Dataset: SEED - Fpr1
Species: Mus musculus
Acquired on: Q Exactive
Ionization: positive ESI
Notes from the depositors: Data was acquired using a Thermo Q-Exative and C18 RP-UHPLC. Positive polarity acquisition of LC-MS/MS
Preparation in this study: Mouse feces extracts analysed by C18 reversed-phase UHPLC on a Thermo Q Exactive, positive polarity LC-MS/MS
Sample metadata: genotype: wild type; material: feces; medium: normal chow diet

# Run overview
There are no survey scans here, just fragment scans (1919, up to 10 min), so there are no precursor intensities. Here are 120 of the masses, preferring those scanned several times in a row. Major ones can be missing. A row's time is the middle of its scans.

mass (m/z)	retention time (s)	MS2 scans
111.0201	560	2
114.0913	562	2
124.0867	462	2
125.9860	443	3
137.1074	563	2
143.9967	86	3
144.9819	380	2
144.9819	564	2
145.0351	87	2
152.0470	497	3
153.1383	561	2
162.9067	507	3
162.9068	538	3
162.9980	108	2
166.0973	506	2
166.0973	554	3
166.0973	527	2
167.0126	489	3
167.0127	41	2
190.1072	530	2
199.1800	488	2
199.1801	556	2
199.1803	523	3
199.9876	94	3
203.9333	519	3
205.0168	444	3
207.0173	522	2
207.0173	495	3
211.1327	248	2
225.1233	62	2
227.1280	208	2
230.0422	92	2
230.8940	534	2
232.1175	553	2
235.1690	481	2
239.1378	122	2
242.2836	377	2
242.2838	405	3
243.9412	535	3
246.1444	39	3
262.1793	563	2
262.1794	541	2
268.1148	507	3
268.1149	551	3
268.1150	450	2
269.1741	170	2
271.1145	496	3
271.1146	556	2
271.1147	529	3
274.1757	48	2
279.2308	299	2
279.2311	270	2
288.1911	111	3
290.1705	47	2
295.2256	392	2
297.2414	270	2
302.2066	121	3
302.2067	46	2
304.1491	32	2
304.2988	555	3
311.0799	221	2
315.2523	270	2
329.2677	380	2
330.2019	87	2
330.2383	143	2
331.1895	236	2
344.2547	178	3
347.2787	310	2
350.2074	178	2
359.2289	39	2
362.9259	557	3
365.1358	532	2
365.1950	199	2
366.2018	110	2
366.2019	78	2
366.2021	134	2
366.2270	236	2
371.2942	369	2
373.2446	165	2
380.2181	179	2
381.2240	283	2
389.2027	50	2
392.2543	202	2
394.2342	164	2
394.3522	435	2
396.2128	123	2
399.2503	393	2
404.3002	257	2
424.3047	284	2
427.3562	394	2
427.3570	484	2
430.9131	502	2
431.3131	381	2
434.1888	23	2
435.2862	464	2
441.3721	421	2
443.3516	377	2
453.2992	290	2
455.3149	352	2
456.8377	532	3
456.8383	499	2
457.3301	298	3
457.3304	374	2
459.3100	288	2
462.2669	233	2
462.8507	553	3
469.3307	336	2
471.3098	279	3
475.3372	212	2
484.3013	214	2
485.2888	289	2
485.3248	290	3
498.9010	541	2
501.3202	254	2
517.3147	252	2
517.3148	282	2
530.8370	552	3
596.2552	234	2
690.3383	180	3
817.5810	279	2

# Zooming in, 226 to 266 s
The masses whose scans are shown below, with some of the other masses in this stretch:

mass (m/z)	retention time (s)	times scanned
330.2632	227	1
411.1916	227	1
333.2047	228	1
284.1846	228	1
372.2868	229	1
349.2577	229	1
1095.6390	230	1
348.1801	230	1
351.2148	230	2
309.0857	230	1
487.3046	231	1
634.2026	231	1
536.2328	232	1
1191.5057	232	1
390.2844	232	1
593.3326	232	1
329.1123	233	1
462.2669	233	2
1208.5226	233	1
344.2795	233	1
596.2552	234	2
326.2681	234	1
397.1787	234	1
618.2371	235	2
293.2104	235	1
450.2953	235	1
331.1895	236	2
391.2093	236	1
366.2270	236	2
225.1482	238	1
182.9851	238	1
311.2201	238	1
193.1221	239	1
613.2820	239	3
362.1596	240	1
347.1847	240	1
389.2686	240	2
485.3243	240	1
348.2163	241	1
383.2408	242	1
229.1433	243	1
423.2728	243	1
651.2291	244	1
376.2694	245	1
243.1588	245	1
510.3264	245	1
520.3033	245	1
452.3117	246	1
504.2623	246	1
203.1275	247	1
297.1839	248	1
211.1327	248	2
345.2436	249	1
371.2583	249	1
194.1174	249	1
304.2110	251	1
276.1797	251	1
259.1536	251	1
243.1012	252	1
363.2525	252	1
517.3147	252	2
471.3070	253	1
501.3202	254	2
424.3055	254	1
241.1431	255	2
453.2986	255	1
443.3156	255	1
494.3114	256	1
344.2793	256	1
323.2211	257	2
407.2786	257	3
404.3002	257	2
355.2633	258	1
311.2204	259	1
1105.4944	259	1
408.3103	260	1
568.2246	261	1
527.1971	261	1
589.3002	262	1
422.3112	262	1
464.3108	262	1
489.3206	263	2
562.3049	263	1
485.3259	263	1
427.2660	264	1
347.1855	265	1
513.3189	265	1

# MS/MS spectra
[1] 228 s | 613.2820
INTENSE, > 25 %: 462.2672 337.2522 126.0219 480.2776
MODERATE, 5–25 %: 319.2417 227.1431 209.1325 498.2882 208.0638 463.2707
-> [M+NH4]+ of C26H45NO10S2; a weak lead is 3-Sulfocholyltaurine, CC(CCC(=O)NCCS(=O)(=O)O)C1CCC2C3C(O)CC4CC(OS(=O)(=O)O)CCC4(C)C3CC(O)C12C or something close to it. Confidence 0.52.
Assigned peaks:
- 126.0219 C2H8NO3S+
- 208.0638 C7H14NO4S+
- 227.1431 C16H19O+
- 462.2672 C22H40NO9+ (loss of C4H9NOS2)
- 480.2776 C22H42NO10+ (loss of C4H7NS2)
Candidates for C26H45NO10S2 [M+NH4]+, with the chance of each:
- 0.28 3-Sulfocholyltaurine, CC(CCC(=O)NCCS(=O)(=O)O)C1CCC2C3C(O)CC4CC(OS(=O)(=O)O)CCC4(C)C3CC(O)C12C
- 0.14 CC(CCC(=O)NCCS(=O)(=O)O)C1CCC2C3C(OS(=O)(=O)O)CC4CC(O)CCC4(C)C3CC(O)C12C
- 0.03 CC(CCC(=O)NCCS(=O)(=O)O)C1CCC2C3C(O)CC4CC(O)CCC4(C)C3CC(OS(=O)(=O)O)C12C (in silico)
- 0.55 none of these

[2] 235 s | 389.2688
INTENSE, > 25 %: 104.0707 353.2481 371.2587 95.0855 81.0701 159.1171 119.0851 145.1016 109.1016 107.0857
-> Losses from the precursor: H2O to 371.2587, 2 H2O to 353.2481. Low-mass fragments fit 159.1171 C12H15+, 145.1016 C11H13+, 119.0851 C9H11+, 109.1016 C8H13+, 107.0857 C8H11+, 104.0707 C4H10NO2+, 95.0855 C7H11+, 81.0701 C6H9+. No confident formula. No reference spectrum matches.

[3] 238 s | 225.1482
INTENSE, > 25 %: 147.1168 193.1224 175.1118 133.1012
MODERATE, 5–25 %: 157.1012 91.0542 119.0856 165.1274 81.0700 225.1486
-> Likely formula C13H20O3 ([M+H]+, ion C13H21O3+). Confidence 0.75.
Assigned peaks:
- 81.0700 C6H9+ (loss of C7H12O3)
- 91.0542 C7H7+ (loss of C6H14O3)
- 119.0856 C9H11+ (loss of C4H10O3)
- 133.1012 C10H13+ (loss of C3H8O3)
- 147.1168 C11H15+ (loss of C2H6O3)
- 157.1012 C12H13+
- 165.1274 C11H17O+ (loss of C2H4O2)
- 175.1118 C12H15O+
- 193.1224 C12H17O2+ (loss of CH4O)
- 225.1486 precursor
Candidates for C13H20O3 [M+H]+, with the chance of each:
- 0.13 Methyl jasmonate, CCC=CCC1C(=O)CCC1CC(=O)OC
- 0.07 methyl 7-(5-oxocyclopenten-1-yl)heptanoate, COC(=O)CCCCCCC1=CCCC1=O
- 0.80 none of these

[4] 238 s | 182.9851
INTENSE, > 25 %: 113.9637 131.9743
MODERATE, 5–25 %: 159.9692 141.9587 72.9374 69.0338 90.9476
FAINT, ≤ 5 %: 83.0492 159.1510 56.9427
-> Reads as inorganic or metal-containing ion. Confidence 0.80.

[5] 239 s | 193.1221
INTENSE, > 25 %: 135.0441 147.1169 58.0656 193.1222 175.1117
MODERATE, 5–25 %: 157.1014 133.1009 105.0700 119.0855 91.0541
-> Ion formula C12H17O2+; adduct and structure open. Confidence 1.00.
Assigned peaks:
- 91.0541 C7H7+ (loss of C5H10O2)
- 105.0700 C8H9+ (loss of C4H8O2)
- 119.0855 C9H11+ (loss of C3H6O2)
- 133.1009 C10H13+ (loss of C2H4O2)
- 135.0441 C8H7O2+ (loss of C4H10)
- 147.1169 C11H15+ (loss of CH2O2)
- 157.1014 C12H13+ (loss of 2 H2O)
- 175.1117 C12H15O+ (loss of H2O)
- 193.1222 precursor

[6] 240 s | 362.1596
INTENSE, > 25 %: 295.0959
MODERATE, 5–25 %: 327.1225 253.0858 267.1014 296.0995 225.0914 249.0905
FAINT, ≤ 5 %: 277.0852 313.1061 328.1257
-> Likely formula C19H20O6 ([M+NH4]+, ion C19H24NO6+). Confidence 0.97.
Assigned peaks:
- 225.0914 C15H13O2+ (loss of C4H11NO4)
- 249.0905 C17H13O2+
- 253.0858 C16H13O3+
- 267.1014 C17H15O3+
- 295.0959 C18H15O4+
- 327.1225 C19H19O5+ (loss of H2O + NH3)

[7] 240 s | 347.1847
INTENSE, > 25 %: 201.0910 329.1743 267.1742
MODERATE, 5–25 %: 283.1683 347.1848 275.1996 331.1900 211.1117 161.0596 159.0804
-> Ion formula C20H27O5+; adduct and structure open. Confidence 1.00.
Assigned peaks:
- 159.0804 C11H11O+ (loss of C9H16O4)
- 161.0596 C10H9O2+ (loss of C10H18O3)
- 201.0910 C13H13O2+ (loss of C7H14O3)
- 211.1117 C15H15O+ (loss of C5H12O4)
- 267.1742 C19H23O+ (loss of CH4O4)
- 275.1996 C18H27O2+ (loss of C2O3)
- 283.1683 C19H23O2+ (loss of CH2O2 + H2O)
- 329.1743 C20H25O4+ (loss of H2O)
- 347.1848 precursor

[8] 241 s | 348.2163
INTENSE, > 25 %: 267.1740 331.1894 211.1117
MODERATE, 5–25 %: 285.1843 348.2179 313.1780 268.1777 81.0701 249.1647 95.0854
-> Ion formula C20H30NO4+; adduct and structure open. Confidence 1.00.
Assigned peaks:
- 81.0701 C6H9+
- 95.0854 C7H11+
- 249.1647 C19H21+
- 267.1740 C19H23O+
- 285.1843 C19H25O2+ (loss of CH5NO2)
- 313.1780 C20H25O3+ (loss of H2O + NH3)
- 331.1894 C20H27O4+ (loss of NH3)
- 348.2179 precursor

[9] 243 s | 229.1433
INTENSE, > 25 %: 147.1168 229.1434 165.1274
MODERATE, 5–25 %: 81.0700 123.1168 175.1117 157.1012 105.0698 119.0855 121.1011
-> [M+H]+ of FA 12:2;O2, C12H20O4; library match, given at the level the spectrum supports. Class: fatty acid.
Assigned peaks:
- 81.0700 C6H9+ (loss of C6H12O4)
- 105.0698 C8H9+
- 119.0855 C9H11+
- 121.1011 C9H13+ (loss of C3H8O4)
- 123.1168 C9H15+ (loss of C3H6O4)
- 147.1168 C11H15+
- 157.1012 C12H13+
- 165.1274 C11H17O+ (loss of CH2O2 + H2O)
- 175.1117 C12H15O+ (loss of 3 H2O)
- 229.1434 precursor

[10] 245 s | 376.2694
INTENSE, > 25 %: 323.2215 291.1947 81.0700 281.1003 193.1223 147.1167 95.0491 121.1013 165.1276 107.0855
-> Likely formula C19H34O6 ([M+NH4]+, ion C19H38NO6+). Confidence 0.98.
Assigned peaks:
- 81.0700 C6H9+
- 95.0491 C6H7O+
- 107.0855 C8H11+
- 121.1013 C9H13+
- 147.1167 C11H15+
- 165.1276 C11H17O+
- 193.1223 C12H17O2+
- 291.1947 C18H27O3+
- 323.2215 C19H31O4+ (loss of 2 H2O + NH3)

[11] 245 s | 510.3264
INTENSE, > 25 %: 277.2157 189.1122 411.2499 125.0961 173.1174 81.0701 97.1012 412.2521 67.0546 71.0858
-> Ion formula C24H48NO10+; adduct and structure open. Confidence 0.90.
Assigned peaks:
- 67.0546 C5H7+
- 71.0858 C5H11+
- 81.0701 C6H9+
- 97.1012 C7H13+
- 125.0961 C8H13O+
- 173.1174 C9H17O3+
- 189.1122 C9H17O4+
- 277.2157 C18H29O2+
- 412.2521 C18H38NO9+ (loss of C6H10O)

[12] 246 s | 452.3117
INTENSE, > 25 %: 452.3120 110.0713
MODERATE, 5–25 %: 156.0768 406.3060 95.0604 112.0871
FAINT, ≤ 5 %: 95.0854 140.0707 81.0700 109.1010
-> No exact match. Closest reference: His-CA, CC(CCC(=O)NC(Cc1c[nH]cn1)C(=O)O)C1CCC2C3C(O)CC4CC(O)CCC4(C)C3CC(O)C12C ([M+H-H2O]+ 528.3432), shifted by -76.0313 (-C6H4). That gives C24H42N3O5+. Treat the relationship as a lead only.
Assigned peaks:
- 81.0700 C6H9+
- 95.0604 C5H7N2+
- 95.0854 C7H11+
- 109.1010 C8H13+
- 110.0713 C5H8N3+
- 112.0871 C5H10N3+
- 156.0768 C6H10N3O2+
- 452.3120 precursor

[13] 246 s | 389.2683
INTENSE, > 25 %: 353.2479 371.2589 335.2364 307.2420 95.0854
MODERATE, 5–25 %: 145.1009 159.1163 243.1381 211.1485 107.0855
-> The ion is best explained as C24H37O4+.
Assigned peaks:
- 95.0854 C7H11+
- 107.0855 C8H11+
- 145.1009 C11H13+
- 159.1163 C12H15+
- 211.1485 C16H19+ (loss of C8H18O4)
- 243.1381 C16H19O2+ (loss of C8H18O2)
- 307.2420 C23H31+
- 335.2364 C24H31O+ (loss of 3 H2O)
- 353.2479 C24H33O2+ (loss of 2 H2O)
- 371.2589 C24H35O3+ (loss of H2O)

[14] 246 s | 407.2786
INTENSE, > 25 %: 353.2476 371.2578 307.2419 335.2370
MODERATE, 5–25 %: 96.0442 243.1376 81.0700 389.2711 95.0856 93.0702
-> Formula C24H38O5, ion [M+H]+. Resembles 3-alpha-7-beta-12-keto (OC1CCC2(C)C(C1)CC(O)C1C2CC(=O)C2(C)C(C(C)CCC(=O)O)CCC12) but not peak for peak; possibly an isomer. The spectrum does not separate it from CC(CCC(=O)O)C1CCC2C3C(=O)C(O)C4CC(O)CCC4(C)C3CCC12C.
Assigned peaks:
- 81.0700 C6H9+
- 93.0702 C7H9+
- 95.0856 C7H11+
- 307.2419 C23H31+
- 335.2370 C24H31O+
- 353.2476 C24H33O2+ (loss of 3 H2O)
- 371.2578 C24H35O3+ (loss of 2 H2O)

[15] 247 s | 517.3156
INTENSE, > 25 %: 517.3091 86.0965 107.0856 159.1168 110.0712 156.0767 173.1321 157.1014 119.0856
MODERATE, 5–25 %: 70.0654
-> Low-mass fragments fit 173.1321 C13H17+, 159.1168 C12H15+, 157.1014 C12H13+, 119.0856 C9H11+, 110.0712 C5H8N3+, 107.0856 C8H11+, 86.0965 C5H12N+, 70.0654 C4H8N+. No confident formula. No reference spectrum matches.

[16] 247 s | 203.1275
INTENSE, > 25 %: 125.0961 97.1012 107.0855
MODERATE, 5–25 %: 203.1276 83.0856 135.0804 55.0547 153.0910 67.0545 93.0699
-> Ion formula C10H19O4+; adduct and structure open. Confidence 1.00.
Assigned peaks:
- 55.0547 C4H7+ (loss of C6H12O4)
- 67.0545 C5H7+ (loss of C5H12O4)
- 83.0856 C6H11+ (loss of C4H8O4)
- 93.0699 C7H9+
- 97.1012 C7H13+ (loss of C3H6O4)
- 107.0855 C8H11+
- 125.0961 C8H13O+ (loss of C2H6O3)
- 135.0804 C9H11O+
- 153.0910 C9H13O2+
- 203.1276 precursor

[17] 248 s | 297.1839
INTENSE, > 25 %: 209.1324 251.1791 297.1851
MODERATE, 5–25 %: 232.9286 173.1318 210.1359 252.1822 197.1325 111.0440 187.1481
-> Ion formula C20H25O2+; adduct and structure open. Confidence 0.99.
Assigned peaks:
- 111.0440 C6H7O2+ (loss of C14H18)
- 173.1318 C13H17+ (loss of C7H8O2)
- 187.1481 C14H19+ (loss of C6H6O2)
- 197.1325 C15H17+ (loss of C5H8O2)
- 209.1324 C16H17+ (loss of C4H8O2)
- 251.1791 C19H23+ (loss of CH2O2)
- 297.1851 precursor
Candidates for C20H24O2 [M+H]+, with the chance of each:
- 0.29 CC(C)c1ccc2c(c1)CCC1C3=C(CCC21C)C(=O)OC3
- 0.71 none of these

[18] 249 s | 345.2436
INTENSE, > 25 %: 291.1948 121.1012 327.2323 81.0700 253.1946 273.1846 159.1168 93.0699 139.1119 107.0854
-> Best ion formula, uncertain: C22H33O3+. Confidence 0.77.
Assigned peaks:
- 81.0700 C6H9+
- 93.0699 C7H9+
- 107.0854 C8H11+
- 121.1012 C9H13+
- 139.1119 C9H15O+
- 159.1168 C12H15+ (loss of C10H18O3)
- 253.1946 C19H25+ (loss of C3H8O3)
- 273.1846 C18H25O2+ (loss of C4H8O)
- 291.1948 C18H27O3+ (loss of C4H6)
- 327.2323 C22H31O2+ (loss of H2O)

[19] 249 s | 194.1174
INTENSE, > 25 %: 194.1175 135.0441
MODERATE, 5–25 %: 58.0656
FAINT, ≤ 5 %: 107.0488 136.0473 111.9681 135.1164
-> Tentatively (4-carboxyphenyl)methyl-trimethylazanium, C[N+](C)(C)Cc1ccc(C(=O)O)cc1 (C11H16NO2, [M]+). Confidence 0.57.
Assigned peaks:
- 58.0656 C3H8N+ (loss of C8H8O2)
- 107.0488 C7H7O+ (loss of C4H9NO)
- 135.0441 C8H7O2+ (loss of C3H9N)
- 194.1175 precursor
Candidates for C11H16NO2 [M]+, with the chance of each:
- 0.57 (4-carboxyphenyl)methyl-trimethylazanium, C[N+](C)(C)Cc1ccc(C(=O)O)cc1
- 0.06 (3-carboxyphenyl)methyl-trimethylazanium, C[N+](C)(C)Cc1cccc(C(=O)O)c1
- 0.37 none of these

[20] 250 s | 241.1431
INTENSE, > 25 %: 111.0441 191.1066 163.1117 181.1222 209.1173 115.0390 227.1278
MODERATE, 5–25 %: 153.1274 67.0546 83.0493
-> Likely formula C13H20O4 ([M+H]+, ion C13H21O4+). Confidence 0.71.
Assigned peaks:
- 67.0546 C5H7+ (loss of C8H14O4)
- 83.0493 C5H7O+ (loss of C8H14O3)
- 111.0441 C6H7O2+ (loss of C7H14O2)
- 115.0390 C5H7O3+ (loss of C8H14O)
- 153.1274 C10H17O+ (loss of C3H4O3)
- 163.1117 C11H15O+ (loss of C2H6O3)
- 181.1222 C11H17O2+ (loss of C2H4O2)
- 191.1066 C12H15O2+
- 209.1173 C12H17O3+ (loss of CH4O)
- 227.1278 C12H19O4+ (loss of CH2)
Candidates for C13H20O4 [M+H]+, with the chance of each:
- 0.09 methyl 7-(3-hydroxy-5-oxocyclopenten-1-yl)heptanoate, COC(=O)CCCCCCC1=CC(O)CC1=O
- 0.09 methyl 7-(2,5-dioxocyclopentyl)heptanoate, COC(=O)CCCCCCC1C(=O)CCC1=O
- 0.04 methyl 7-(2-methyl-5-oxo-2H-furan-4-yl)heptanoate, COC(=O)CCCCCCC1=CC(C)OC1=O
- 0.04 methyl 7-(4-hydroxy-5-oxocyclopenten-1-yl)heptanoate, COC(=O)CCCCCCC1=CCC(O)C1=O
- 0.74 none of these

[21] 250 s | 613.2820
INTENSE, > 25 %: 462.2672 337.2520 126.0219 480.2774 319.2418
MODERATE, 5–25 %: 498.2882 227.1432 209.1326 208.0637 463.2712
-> [M+NH4]+ of C26H45NO10S2; a weak lead is 3-Sulfocholyltaurine, CC(CCC(=O)NCCS(=O)(=O)O)C1CCC2C3C(O)CC4CC(OS(=O)(=O)O)CCC4(C)C3CC(O)C12C or something close to it. Confidence 0.52. Class: Steroids and steroid derivatives.
Assigned peaks:
- 126.0219 C2H8NO3S+
- 208.0637 C7H14NO4S+
- 227.1432 C16H19O+
- 462.2672 C22H40NO9+ (loss of C4H9NOS2)
Candidates for C26H45NO10S2 [M+NH4]+, with the chance of each:
- 0.28 3-Sulfocholyltaurine, CC(CCC(=O)NCCS(=O)(=O)O)C1CCC2C3C(O)CC4CC(OS(=O)(=O)O)CCC4(C)C3CC(O)C12C
- 0.14 CC(CCC(=O)NCCS(=O)(=O)O)C1CCC2C3C(OS(=O)(=O)O)CC4CC(O)CCC4(C)C3CC(O)C12C
- 0.03 CC(CCC(=O)NCCS(=O)(=O)O)C1CCC2C3C(O)CC4CC(O)CCC4(C)C3CC(OS(=O)(=O)O)C12C (in silico)
- 0.55 none of these

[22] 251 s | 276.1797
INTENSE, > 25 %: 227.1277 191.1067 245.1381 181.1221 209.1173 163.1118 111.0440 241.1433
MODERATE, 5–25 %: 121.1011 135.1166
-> Ion formula C13H26NO5+; adduct and structure open. Confidence 1.00.
Assigned peaks:
- 111.0440 C6H7O2+
- 121.1011 C9H13+
- 135.1166 C10H15+
- 163.1118 C11H15O+
- 181.1221 C11H17O2+
- 191.1067 C12H15O2+
- 209.1173 C12H17O3+
- 227.1277 C12H19O4+
- 241.1433 C13H21O4+ (loss of H2O + NH3)
- 245.1381 C12H21O5+ (loss of CH5N)

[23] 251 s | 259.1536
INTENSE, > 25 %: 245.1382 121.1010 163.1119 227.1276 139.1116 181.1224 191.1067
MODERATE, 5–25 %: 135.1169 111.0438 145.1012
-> Likely formula C13H22O5 ([M+H]+, ion C13H23O5+). Confidence 0.95.
Assigned peaks:
- 111.0438 C6H7O2+ (loss of C7H16O3)
- 121.1010 C9H13+ (loss of C4H10O5)
- 135.1169 C10H15+ (loss of C3H8O5)
- 139.1116 C9H15O+ (loss of C4H8O4)
- 145.1012 C11H13+
- 163.1119 C11H15O+
- 181.1224 C11H17O2+ (loss of C2H6O3)
- 191.1067 C12H15O2+
- 227.1276 C12H19O4+ (loss of CH4O)
- 245.1382 C12H21O5+ (loss of CH2)

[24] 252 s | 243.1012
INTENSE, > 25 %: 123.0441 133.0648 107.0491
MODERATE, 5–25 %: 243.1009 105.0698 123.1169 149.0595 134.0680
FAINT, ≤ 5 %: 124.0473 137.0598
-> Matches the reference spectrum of Equol. Formula C15H14O3, ion [M+H]+, structure Oc1ccc(C2COc3cc(O)ccc3C2)cc1. A positional isomer or stereoisomer could give the same spectrum.
Assigned peaks:
- 105.0698 C8H9+ (loss of C7H6O3)
- 107.0491 C7H7O+ hydroxybenzyl
- 123.0441 C7H7O2+ (loss of C8H8O)
- 133.0648 C9H9O+ (loss of C6H6O2)
- 137.0598 C8H9O2+ (loss of C7H6O)
- 149.0595 C9H9O2+ (loss of C6H6O)
- 243.1009 precursor

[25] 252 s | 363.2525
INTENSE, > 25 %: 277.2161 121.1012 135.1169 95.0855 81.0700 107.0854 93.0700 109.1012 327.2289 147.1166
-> Best ion formula, uncertain: C22H35O4+. Confidence 0.72.
Assigned peaks:
- 81.0700 C6H9+
- 93.0700 C7H9+
- 95.0855 C7H11+
- 107.0854 C8H11+
- 109.1012 C8H13+
- 121.1012 C9H13+
- 135.1169 C10H15+
- 147.1166 C11H15+
- 277.2161 C18H29O2+ (loss of C4H6O2)

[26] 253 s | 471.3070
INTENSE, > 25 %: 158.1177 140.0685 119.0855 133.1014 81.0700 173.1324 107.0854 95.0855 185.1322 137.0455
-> Low-mass fragments fit 173.1324 C13H17+, 158.1177 C8H16NO2+, 133.1014 C10H13+, 119.0855 C9H11+, 107.0854 C8H11+, 95.0855 C7H11+, 81.0700 C6H9+. No confident formula. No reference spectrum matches.

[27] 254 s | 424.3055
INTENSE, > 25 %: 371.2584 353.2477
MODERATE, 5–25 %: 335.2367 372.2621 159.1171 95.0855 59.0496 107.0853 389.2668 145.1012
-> Appears at about the same time as scan 14, and together they fit one molecule, C24H38O5, as [M+H]+ there and [M+NH4]+ here. Without that clue: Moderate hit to 3-Dehydrocholic acid, C1CC2C3C(O)CC4CC(=O)CCC4(C)C3CC(O)C2(C)C1C(C)CCC(=O)O; C24H38O5 as [M+NH4]+. The formula is firmer than the structure.
Assigned peaks:
- 95.0855 C7H11+
- 107.0853 C8H11+
- 145.1012 C11H13+
- 159.1171 C12H15+
- 335.2367 C24H31O+
- 353.2477 C24H33O2+
- 371.2584 C24H35O3+ (loss of 2 H2O + NH3)

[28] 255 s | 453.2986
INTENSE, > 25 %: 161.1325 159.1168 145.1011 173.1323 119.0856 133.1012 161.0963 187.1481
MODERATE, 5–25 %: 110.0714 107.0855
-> Ion formula C29H41O4+; adduct and structure open. Confidence 0.92.
Assigned peaks:
- 107.0855 C8H11+
- 119.0856 C9H11+
- 133.1012 C10H13+
- 145.1011 C11H13+
- 159.1168 C12H15+
- 161.0963 C11H13O+
- 161.1325 C12H17+
- 173.1323 C13H17+
- 187.1481 C14H19+

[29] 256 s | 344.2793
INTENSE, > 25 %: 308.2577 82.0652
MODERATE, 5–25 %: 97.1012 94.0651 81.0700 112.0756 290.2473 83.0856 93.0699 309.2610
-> Ion formula C19H38NO4+; adduct and structure open. Confidence 0.99.
Assigned peaks:
- 81.0700 C6H9+
- 82.0652 C5H8N+
- 83.0856 C6H11+
- 93.0699 C7H9+
- 94.0651 C6H8N+
- 97.1012 C7H13+
- 112.0756 C6H10NO+
- 290.2473 C19H32NO+ (loss of 3 H2O)
- 308.2577 C19H34NO2+ (loss of 2 H2O)

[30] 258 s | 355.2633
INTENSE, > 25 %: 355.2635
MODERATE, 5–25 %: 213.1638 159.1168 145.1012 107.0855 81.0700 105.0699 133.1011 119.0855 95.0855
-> Ion formula C24H35O2+; adduct and structure open. Confidence 1.00. Class: Steroids and steroid derivatives. May be an in-source fragment.
Assigned peaks:
- 81.0700 C6H9+
- 95.0855 C7H11+
- 105.0699 C8H9+
- 107.0855 C8H11+
- 119.0855 C9H11+
- 133.1011 C10H13+
- 145.1012 C11H13+
- 159.1168 C12H15+ (loss of C12H20O2)
- 213.1638 C16H21+ (loss of C8H14O2)
- 355.2635 precursor

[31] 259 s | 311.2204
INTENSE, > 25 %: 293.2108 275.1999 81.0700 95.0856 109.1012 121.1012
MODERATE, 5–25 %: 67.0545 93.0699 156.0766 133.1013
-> Ion formula C18H31O4+; adduct and structure open. Confidence 1.00. Class: Fatty Acyls.
Assigned peaks:
- 67.0545 C5H7+
- 81.0700 C6H9+
- 93.0699 C7H9+
- 95.0856 C7H11+
- 109.1012 C8H13+
- 121.1012 C9H13+ (loss of C9H18O4)
- 133.1013 C10H13+ (loss of C8H18O4)
- 275.1999 C18H27O2+ (loss of 2 H2O)
- 293.2108 C18H29O3+ (loss of H2O)

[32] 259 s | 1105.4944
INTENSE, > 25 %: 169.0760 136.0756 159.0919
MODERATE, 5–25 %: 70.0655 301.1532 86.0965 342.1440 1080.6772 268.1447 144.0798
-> Low-mass fragments fit 159.0919 C10H11N2+, 144.0798 C10H10N+, 86.0965 C5H12N+, 70.0655 C4H8N+. No confident formula. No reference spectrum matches.

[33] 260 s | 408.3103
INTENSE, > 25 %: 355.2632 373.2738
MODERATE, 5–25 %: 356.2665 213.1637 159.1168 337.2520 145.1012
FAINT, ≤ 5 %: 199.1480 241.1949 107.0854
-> [M+NH4]+ of C24H38O4; a weak lead is 7alpha-hydroxy-3-oxo-5beta-cholan-24-oate, CC(CCC(=O)O)C1CCC2C3C(O)CC4CC(=O)CCC4(C)C3CCC12C or something close to it. Confidence 0.69. Class: Steroids and steroid derivatives.
Assigned peaks:
- 107.0854 C8H11+
- 145.1012 C11H13+
- 159.1168 C12H15+
- 199.1480 C15H19+
- 213.1637 C16H21+
- 337.2520 C24H33O+
- 355.2632 C24H35O2+ (loss of 2 H2O + NH3)
- 373.2738 C24H37O3+ (loss of H2O + NH3)

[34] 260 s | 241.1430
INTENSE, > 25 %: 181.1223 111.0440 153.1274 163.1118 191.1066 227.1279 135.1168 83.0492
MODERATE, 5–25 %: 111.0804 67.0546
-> Elutes with scan 23, and together they fit one molecule, C13H22O5, as [M+H]+ there and [M+H-H2O]+ here. The ion is then C13H21O4+.
Assigned peaks:
- 67.0546 C5H7+ (loss of C8H14O4)
- 83.0492 C5H7O+ (loss of C8H14O3)
- 111.0440 C6H7O2+ (loss of C7H14O2)
- 111.0804 C7H11O+ (loss of C6H10O3)
- 135.1168 C10H15+ (loss of C3H6O4)
- 153.1274 C10H17O+ (loss of C3H4O3)
- 163.1118 C11H15O+ (loss of C2H6O3)
- 181.1223 C11H17O2+ (loss of C2H4O2)
- 191.1066 C12H15O2+
- 227.1279 C12H19O4+ (loss of CH2)
Candidates for C13H20O4 [M+H]+, with the chance of each:
- 0.09 methyl 7-(3-hydroxy-5-oxocyclopenten-1-yl)heptanoate, COC(=O)CCCCCCC1=CC(O)CC1=O
- 0.09 methyl 7-(2,5-dioxocyclopentyl)heptanoate, COC(=O)CCCCCCC1C(=O)CCC1=O
- 0.04 methyl 7-(2-methyl-5-oxo-2H-furan-4-yl)heptanoate, COC(=O)CCCCCCC1=CC(C)OC1=O
- 0.04 methyl 7-(4-hydroxy-5-oxocyclopenten-1-yl)heptanoate, COC(=O)CCCCCCC1=CCC(O)C1=O
- 0.74 none of these

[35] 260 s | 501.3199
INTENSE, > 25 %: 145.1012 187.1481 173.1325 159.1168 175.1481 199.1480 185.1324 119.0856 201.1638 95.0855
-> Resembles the [M+H]+ spectrum of Bridgesigenin A (CC1(CO)CC2C3=CCC4C5(C)CCC(O)C(C)(C)C5CCC4(C)C3(C)C3CC2(CC1O)C(=O)O3, m/z 487.3418); the precursor differs by +O -H2. Ion C30H45O6+, neutral C30H44O6. Likely change: CH2 oxidized to a carbonyl. Treat the relationship as a lead only.
Assigned peaks:
- 119.0856 C9H11+
- 145.1012 C11H13+
- 159.1168 C12H15+
- 173.1325 C13H17+
- 175.1481 C13H19+
- 185.1324 C14H17+
- 187.1481 C14H19+
- 199.1480 C15H19+
- 201.1638 C15H21+

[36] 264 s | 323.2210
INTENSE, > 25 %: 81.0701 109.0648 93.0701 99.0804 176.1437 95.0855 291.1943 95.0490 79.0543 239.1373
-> Ion formula C19H31O4+; adduct and structure open. Confidence 1.00.
Assigned peaks:
- 79.0543 C6H7+
- 81.0701 C6H9+
- 93.0701 C7H9+
- 95.0490 C6H7O+
- 95.0855 C7H11+
- 99.0804 C6H11O+
- 109.0648 C7H9O+
- 291.1943 C18H27O3+ (loss of CH4O)

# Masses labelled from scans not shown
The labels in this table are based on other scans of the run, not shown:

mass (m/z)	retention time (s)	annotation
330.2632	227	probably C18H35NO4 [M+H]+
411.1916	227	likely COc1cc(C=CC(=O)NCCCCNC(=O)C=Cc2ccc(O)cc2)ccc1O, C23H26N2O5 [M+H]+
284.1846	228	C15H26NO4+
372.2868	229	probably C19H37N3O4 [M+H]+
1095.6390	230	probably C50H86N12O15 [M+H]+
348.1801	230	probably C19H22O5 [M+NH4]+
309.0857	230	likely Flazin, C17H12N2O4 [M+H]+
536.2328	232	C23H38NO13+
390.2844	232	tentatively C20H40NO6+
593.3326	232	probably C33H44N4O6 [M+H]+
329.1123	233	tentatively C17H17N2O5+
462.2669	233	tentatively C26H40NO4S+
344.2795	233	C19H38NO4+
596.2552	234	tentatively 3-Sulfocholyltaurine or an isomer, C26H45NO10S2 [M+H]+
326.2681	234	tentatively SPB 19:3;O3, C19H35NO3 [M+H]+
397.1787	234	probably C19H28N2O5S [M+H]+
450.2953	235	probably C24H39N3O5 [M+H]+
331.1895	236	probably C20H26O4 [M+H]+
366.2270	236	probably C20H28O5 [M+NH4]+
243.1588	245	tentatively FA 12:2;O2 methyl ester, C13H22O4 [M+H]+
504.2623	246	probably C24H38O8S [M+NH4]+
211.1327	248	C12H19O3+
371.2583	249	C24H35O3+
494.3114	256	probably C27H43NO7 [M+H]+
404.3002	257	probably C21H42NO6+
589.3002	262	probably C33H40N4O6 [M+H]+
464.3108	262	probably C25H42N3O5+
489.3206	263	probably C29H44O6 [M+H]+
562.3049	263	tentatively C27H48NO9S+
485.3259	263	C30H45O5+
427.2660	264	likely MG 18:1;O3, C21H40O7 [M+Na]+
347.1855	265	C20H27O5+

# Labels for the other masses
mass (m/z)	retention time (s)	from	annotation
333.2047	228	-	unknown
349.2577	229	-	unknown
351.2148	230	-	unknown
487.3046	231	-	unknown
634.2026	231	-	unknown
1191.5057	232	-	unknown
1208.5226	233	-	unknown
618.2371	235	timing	probably [M+Na]+ of the molecule that gives 596.2552 (tentatively 3-Sulfocholyltaurine or an isomer)
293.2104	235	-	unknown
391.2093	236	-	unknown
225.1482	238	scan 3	probably C13H20O3 [M+H]+
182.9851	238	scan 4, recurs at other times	probably an inorganic or metal-containing ion (perhaps background, or a peak's tail)
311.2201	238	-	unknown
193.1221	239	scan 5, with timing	probably [M+H-2H2O]+ of the molecule that gives 229.1433 (putatively FA 12:2;O2)
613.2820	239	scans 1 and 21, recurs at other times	tentatively 3-Sulfocholyltaurine or an isomer, C26H45NO10S2 [M+NH4]+ (perhaps background, or a peak's tail)
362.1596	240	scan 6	probably C19H20O6 [M+NH4]+
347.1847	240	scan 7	C20H27O5+
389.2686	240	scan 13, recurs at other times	C24H37O4+ (perhaps background, or a peak's tail)
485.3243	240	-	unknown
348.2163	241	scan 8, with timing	probably [M+NH4]+ of the molecule that gives 331.1895 (C20H26O4)
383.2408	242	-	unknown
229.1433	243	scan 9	putatively FA 12:2;O2, C12H20O4 [M+H]+
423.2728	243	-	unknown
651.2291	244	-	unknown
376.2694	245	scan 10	probably C19H34O6 [M+NH4]+
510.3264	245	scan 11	C24H48NO10+
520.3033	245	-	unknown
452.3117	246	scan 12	C24H42N3O5+
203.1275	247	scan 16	C10H19O4+
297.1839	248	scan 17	C20H25O2+
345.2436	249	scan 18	tentatively C22H33O3+
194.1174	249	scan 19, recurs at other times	tentatively (4-carboxyphenyl)methyl-trimethylazanium, C11H16NO2 [M]+, usually a lab contaminant (perhaps background, or a peak's tail)
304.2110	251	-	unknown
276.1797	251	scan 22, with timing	probably [M+NH4]+ of the molecule that gives 259.1536 (C13H22O5)
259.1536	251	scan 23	probably C13H22O5 [M+H]+
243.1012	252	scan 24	putatively Equol, C15H14O3 [M+H]+
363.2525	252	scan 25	tentatively C22H35O4+
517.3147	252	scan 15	unknown
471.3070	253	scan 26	unknown
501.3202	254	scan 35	probably C30H44O6 [M+H]+
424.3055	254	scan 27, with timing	tentatively 3-Dehydrocholic acid or an isomer, C24H38O5 [M+NH4]+, though it may just be [M+NH4]+ of the molecule that gives 407.2786 (tentatively 3-alpha-7-beta-12-keto or an isomer)
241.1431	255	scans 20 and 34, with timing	probably [M+H-H2O]+ of the molecule that gives 259.1536 (C13H22O5)
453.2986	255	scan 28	C29H41O4+
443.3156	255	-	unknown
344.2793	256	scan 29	C19H38NO4+
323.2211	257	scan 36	C19H31O4+
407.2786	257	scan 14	tentatively 3-alpha-7-beta-12-keto or an isomer, C24H38O5 [M+H]+
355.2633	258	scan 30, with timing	probably [M+H-2H2O]+ of the molecule that gives 408.3103 (tentatively 7alpha-hydroxy-3-oxo-5beta-cholan-24-oate or an isomer)
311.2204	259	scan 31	C18H31O4+
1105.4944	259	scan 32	unknown
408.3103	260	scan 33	tentatively 7alpha-hydroxy-3-oxo-5beta-cholan-24-oate or an isomer, C24H38O4 [M+NH4]+
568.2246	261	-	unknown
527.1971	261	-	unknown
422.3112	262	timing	probably [M+NH4]+ of the molecule that gives 427.2660 (likely MG 18:1;O3)
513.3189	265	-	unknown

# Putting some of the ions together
- At 234 s, 2 masses probably come from one molecule, tentatively 3-Sulfocholyltaurine or an isomer (C26H45NO10S2): 596.2552 [M+H]+ and 618.2371 [M+Na]+.
- At 236 s, 2 masses probably come from one molecule, C20H26O4: 331.1895 [M+H]+ and 348.2163 [M+NH4]+.
- At 243 s, 2 masses probably come from one molecule, putatively FA 12:2;O2 (C12H20O4): 229.1433 [M+H]+ and 193.1221 [M+H-2H2O]+.
- At 251 s, 3 masses probably come from one molecule, C13H22O5: 259.1536 [M+H]+, 276.1797 [M+NH4]+ and 241.1431 [M+H-H2O]+.
- At 260 s, 2 masses probably come from one molecule, tentatively 7alpha-hydroxy-3-oxo-5beta-cholan-24-oate or an isomer (C24H38O4): 408.3103 [M+NH4]+ and 355.2633 [M+H-2H2O]+.
- At 264 s, 2 masses probably come from one molecule, likely MG 18:1;O3 (C21H40O7): 427.2660 [M+Na]+ and 422.3112 [M+NH4]+.